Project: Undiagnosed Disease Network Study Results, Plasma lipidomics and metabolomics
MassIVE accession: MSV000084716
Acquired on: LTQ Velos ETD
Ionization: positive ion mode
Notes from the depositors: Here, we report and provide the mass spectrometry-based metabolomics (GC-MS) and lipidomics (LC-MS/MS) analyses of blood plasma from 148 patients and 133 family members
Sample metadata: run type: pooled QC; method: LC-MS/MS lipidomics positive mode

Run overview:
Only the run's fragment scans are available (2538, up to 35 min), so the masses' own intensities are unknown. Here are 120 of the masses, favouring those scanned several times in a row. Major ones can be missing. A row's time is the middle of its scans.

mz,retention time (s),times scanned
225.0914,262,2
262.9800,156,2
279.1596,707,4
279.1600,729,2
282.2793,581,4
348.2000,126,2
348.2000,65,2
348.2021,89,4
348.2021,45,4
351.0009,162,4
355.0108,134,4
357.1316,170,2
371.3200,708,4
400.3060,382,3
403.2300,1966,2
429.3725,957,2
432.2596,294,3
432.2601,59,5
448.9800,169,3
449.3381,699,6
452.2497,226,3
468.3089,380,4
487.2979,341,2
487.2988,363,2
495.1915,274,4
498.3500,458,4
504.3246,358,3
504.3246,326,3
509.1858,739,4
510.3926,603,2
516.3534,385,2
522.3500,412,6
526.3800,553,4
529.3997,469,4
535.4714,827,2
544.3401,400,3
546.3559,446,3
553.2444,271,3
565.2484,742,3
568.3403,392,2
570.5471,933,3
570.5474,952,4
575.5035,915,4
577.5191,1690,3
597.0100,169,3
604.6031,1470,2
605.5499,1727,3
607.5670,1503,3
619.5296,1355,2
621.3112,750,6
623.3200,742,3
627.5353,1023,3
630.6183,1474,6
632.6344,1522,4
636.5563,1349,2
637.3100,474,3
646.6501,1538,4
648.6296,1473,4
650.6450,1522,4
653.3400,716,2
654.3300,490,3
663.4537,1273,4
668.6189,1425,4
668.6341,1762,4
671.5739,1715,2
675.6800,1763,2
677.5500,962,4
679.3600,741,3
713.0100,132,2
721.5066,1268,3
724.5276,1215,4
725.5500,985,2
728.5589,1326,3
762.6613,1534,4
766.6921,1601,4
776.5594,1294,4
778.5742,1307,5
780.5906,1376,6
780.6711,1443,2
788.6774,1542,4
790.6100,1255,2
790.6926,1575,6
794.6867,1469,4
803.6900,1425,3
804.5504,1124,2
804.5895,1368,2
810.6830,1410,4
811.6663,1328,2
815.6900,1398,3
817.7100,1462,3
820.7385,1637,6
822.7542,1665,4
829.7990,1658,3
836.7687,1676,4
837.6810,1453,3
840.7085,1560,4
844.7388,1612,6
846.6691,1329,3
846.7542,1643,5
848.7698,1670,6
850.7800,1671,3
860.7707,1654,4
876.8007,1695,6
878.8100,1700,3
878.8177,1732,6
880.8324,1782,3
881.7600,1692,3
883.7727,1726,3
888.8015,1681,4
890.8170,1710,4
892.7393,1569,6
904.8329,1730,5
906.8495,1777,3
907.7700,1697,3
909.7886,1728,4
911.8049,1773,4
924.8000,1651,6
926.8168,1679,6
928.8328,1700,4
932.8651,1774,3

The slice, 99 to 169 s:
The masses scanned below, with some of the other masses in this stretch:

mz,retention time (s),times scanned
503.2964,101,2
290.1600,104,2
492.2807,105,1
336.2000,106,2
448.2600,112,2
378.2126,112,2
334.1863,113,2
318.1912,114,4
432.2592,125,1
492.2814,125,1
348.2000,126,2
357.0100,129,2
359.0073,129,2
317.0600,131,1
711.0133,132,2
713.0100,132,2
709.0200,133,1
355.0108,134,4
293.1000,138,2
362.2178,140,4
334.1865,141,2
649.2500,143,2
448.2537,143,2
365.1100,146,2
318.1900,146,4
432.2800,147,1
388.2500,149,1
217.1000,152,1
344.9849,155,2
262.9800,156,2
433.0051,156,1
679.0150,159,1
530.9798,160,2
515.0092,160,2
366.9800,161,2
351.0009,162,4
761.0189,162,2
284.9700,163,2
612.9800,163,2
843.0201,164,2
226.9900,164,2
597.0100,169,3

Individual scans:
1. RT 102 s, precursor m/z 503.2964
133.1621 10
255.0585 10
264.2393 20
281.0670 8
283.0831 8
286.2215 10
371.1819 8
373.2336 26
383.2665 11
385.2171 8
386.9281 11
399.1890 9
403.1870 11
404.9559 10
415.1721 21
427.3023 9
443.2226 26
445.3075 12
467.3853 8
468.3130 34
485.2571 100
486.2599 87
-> Ion formula probably C27H44NaO7+. A better scan would help confirm this.

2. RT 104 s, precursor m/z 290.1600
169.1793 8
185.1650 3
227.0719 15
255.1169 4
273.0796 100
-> The ion is C13H24NO6+. A better scan would help confirm this. Much of the strong signal is not assigned to this ion.

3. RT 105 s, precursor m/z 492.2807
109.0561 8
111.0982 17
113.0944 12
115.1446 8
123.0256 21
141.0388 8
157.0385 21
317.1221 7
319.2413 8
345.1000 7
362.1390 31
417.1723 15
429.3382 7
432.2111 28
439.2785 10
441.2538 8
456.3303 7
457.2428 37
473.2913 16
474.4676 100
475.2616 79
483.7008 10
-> Precursor loses H2O + NH3 to 457.2428. The ion is C23H42NO10+. A better scan would help confirm this.

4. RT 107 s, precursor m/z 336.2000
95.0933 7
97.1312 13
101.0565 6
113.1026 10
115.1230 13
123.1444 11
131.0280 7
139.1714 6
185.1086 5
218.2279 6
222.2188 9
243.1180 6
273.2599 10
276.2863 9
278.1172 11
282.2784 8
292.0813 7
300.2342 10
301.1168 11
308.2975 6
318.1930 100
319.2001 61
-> Small ions: 115.1230 C6H15N2+. Candidate ion formulas, none certain: C15H30NO7+ 0.38. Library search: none.

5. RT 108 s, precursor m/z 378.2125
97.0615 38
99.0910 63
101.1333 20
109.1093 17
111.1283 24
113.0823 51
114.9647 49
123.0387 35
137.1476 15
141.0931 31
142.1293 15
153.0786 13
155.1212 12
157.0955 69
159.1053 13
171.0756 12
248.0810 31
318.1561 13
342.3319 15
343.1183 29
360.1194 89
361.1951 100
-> Small ions: 113.0823 C4H9N4+, 101.1333 C7H17+, 99.0910 C5H11N2+. No formula scored well. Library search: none.

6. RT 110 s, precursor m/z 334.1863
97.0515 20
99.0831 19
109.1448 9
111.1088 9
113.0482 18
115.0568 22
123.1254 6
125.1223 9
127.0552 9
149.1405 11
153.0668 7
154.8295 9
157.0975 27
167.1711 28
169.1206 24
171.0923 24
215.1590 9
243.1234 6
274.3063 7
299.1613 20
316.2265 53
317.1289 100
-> Small ions: 171.0923 C11H11N2+, 157.0975 C7H13N2O2+, 149.1405 C5H17N4O+. No formula scored well. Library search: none.

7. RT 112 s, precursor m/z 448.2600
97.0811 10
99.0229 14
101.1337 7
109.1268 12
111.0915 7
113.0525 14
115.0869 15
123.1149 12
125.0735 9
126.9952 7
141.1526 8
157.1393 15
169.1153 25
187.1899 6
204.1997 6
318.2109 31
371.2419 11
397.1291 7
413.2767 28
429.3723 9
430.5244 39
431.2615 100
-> Small ions: 115.0869 C5H11N2O+, 111.0915 C6H11N2+. No formula scored well. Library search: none.

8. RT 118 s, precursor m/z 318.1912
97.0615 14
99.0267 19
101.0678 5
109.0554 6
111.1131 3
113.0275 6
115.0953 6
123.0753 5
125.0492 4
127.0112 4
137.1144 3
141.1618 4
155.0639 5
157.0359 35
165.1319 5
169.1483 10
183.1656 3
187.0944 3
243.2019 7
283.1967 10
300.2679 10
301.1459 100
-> The ion is C15H28NO6+. A better scan would help confirm this. Much of the strong signal is not assigned to this ion.

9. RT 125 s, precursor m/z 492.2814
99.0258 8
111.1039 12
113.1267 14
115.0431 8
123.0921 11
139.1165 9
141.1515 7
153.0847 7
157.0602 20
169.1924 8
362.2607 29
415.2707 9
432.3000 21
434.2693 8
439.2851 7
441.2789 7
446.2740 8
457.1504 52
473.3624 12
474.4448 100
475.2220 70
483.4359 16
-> Ion formula probably C23H42NO10+. A better scan would help confirm this. Much of the strong signal is not assigned to this ion.

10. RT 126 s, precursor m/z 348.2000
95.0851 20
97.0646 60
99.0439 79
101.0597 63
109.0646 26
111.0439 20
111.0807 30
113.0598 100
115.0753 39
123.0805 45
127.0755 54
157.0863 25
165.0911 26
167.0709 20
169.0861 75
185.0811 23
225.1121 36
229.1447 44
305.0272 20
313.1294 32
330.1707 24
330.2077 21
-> Likely formula C16H26O7 ([M+NH4]+, ion C16H30NO7+). Estimated probability 0.79.

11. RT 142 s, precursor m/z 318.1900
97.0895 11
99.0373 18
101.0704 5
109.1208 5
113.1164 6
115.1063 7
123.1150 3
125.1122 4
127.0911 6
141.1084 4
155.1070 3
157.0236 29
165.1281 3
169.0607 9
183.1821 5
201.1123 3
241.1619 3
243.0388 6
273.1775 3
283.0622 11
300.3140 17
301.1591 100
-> The ion is C15H28NO6+. A better scan would help confirm this.

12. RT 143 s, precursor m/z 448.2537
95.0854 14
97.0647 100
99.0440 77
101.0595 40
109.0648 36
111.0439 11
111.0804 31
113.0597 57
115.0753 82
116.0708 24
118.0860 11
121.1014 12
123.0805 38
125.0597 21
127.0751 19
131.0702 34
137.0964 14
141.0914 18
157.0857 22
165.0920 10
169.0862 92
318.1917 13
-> Ion formula probably C21H38NO9+. Estimated probability 0.59.

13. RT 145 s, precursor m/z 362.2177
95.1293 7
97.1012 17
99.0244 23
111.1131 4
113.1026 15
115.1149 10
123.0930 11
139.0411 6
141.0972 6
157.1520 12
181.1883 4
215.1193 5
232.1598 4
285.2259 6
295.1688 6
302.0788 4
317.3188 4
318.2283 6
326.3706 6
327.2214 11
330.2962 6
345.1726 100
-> The ion is C17H32NO7+. A better scan would help confirm this.

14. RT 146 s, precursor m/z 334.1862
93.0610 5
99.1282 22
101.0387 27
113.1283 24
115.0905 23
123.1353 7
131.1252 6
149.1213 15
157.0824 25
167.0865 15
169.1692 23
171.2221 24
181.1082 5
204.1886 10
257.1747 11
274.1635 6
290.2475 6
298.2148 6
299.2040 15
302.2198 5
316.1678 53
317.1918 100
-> The ion is C15H28NO7+. A better scan would help confirm this. Much of the strong signal is not assigned to this ion.

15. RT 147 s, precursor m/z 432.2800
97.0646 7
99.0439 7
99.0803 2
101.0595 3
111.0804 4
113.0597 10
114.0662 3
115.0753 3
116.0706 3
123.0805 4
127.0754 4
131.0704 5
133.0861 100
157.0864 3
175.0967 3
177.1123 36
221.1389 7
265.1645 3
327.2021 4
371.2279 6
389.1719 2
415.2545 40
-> Precursor loses NH3 to 415.2545. Likely Nonaethylene glycol, OCCOCCOCCOCCOCCOCCOCCOCCOCCO (C18H38O10, [M+NH4]+). Estimated probability 0.89. Likely class: Organooxygen compounds.
Chance of each structure for C18H38O10 [M+NH4]+:
- Nonaethylene glycol, OCCOCCOCCOCCOCCOCCOCCOCCOCCO: 0.89
- other: 0.11

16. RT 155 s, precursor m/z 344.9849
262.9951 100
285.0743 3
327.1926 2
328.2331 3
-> Candidate ion formulas, none certain: C11H9N2O7S2+ 0.31; C8H10O13P+ 0.08. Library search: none.

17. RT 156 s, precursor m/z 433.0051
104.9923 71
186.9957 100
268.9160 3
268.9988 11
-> Probably not a sample metabolite as such: salt cluster ion, C10H15O10Na6+. Estimated probability 0.87.

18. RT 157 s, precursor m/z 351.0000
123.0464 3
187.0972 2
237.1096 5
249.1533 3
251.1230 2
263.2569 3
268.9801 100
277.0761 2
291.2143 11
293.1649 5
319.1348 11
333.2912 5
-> Probably not a sample metabolite as such: salt cluster ion, C8H12O8Na5+. A better scan would help confirm this. Estimated probability 0.89.

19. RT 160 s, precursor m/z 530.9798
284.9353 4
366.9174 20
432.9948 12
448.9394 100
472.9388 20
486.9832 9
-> Likely inorganic or metal-containing ion. Estimated probability 0.80.

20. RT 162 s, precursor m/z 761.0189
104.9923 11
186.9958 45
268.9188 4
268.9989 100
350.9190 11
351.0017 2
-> Probably not a sample metabolite as such: salt cluster ion, C18H27O18Na10+. Estimated probability 0.85.

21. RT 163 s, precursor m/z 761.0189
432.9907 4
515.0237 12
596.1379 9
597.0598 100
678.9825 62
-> Probably not a sample metabolite as such: salt cluster ion, C18H27O18Na10+. A better scan would help confirm this. Estimated probability 0.84.

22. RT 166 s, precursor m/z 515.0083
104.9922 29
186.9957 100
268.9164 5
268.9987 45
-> Candidate ion formulas, none certain: C10H21NaO18PS+ 0.15. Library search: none.

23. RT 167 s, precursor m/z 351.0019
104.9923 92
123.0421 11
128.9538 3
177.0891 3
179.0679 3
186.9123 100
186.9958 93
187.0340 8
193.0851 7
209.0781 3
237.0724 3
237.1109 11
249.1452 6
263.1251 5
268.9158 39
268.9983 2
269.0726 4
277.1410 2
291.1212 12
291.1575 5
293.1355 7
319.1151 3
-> Probably not a sample metabolite as such: salt cluster ion, C8H12O8Na5+. A better scan would help confirm this. Estimated probability 0.95.

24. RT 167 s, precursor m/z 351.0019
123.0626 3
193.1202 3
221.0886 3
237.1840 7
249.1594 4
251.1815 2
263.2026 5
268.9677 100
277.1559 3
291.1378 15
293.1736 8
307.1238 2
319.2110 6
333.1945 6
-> Probably not a sample metabolite as such: salt cluster ion, C8H12O8Na5+. A better scan would help confirm this. Estimated probability 0.95.

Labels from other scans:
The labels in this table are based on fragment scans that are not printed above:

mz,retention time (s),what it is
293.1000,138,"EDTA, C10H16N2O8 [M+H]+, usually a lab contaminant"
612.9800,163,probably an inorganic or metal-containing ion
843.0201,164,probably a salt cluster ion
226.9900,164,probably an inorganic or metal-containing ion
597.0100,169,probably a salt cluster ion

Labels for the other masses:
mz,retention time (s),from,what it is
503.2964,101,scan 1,tentatively C27H44NaO7+
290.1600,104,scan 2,probably C13H24NO6+ (the spectrum may be mixed)
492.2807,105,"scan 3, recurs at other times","probably C23H42NO10+ (perhaps background, or a peak's tail)"
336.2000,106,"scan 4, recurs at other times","no label (perhaps background, or a peak's tail)"
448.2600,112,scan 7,no label
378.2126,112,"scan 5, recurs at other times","no label (perhaps background, or a peak's tail)"
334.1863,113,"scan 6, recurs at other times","no label (perhaps background, or a peak's tail)"
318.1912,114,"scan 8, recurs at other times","probably C15H28NO6+ (the spectrum may be mixed) (perhaps background, or a peak's tail)"
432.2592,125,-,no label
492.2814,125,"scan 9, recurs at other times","tentatively C23H42NO10+ (the spectrum may be mixed) (perhaps background, or a peak's tail)"
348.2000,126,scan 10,probably C16H26O7 [M+NH4]+
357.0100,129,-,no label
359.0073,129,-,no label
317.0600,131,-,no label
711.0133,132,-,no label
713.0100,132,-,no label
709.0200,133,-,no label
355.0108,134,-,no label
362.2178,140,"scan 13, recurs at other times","probably C17H32NO7+ (perhaps background, or a peak's tail)"
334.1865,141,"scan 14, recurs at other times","probably C15H28NO7+ (the spectrum may be mixed) (perhaps background, or a peak's tail)"
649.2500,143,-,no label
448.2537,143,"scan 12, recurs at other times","tentatively C21H38NO9+ (perhaps background, or a peak's tail)"
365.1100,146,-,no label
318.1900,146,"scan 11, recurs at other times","probably C15H28NO6+ (perhaps background, or a peak's tail)"
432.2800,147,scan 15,"likely Nonaethylene glycol, C18H38O10 [M+NH4]+, usually a lab contaminant"
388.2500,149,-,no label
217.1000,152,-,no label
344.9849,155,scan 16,no label
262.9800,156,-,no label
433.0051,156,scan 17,probably a salt cluster ion
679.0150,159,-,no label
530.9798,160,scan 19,probably an inorganic or metal-containing ion
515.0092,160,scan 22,no label
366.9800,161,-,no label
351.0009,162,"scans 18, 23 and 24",probably a salt cluster ion
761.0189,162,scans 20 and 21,probably a salt cluster ion
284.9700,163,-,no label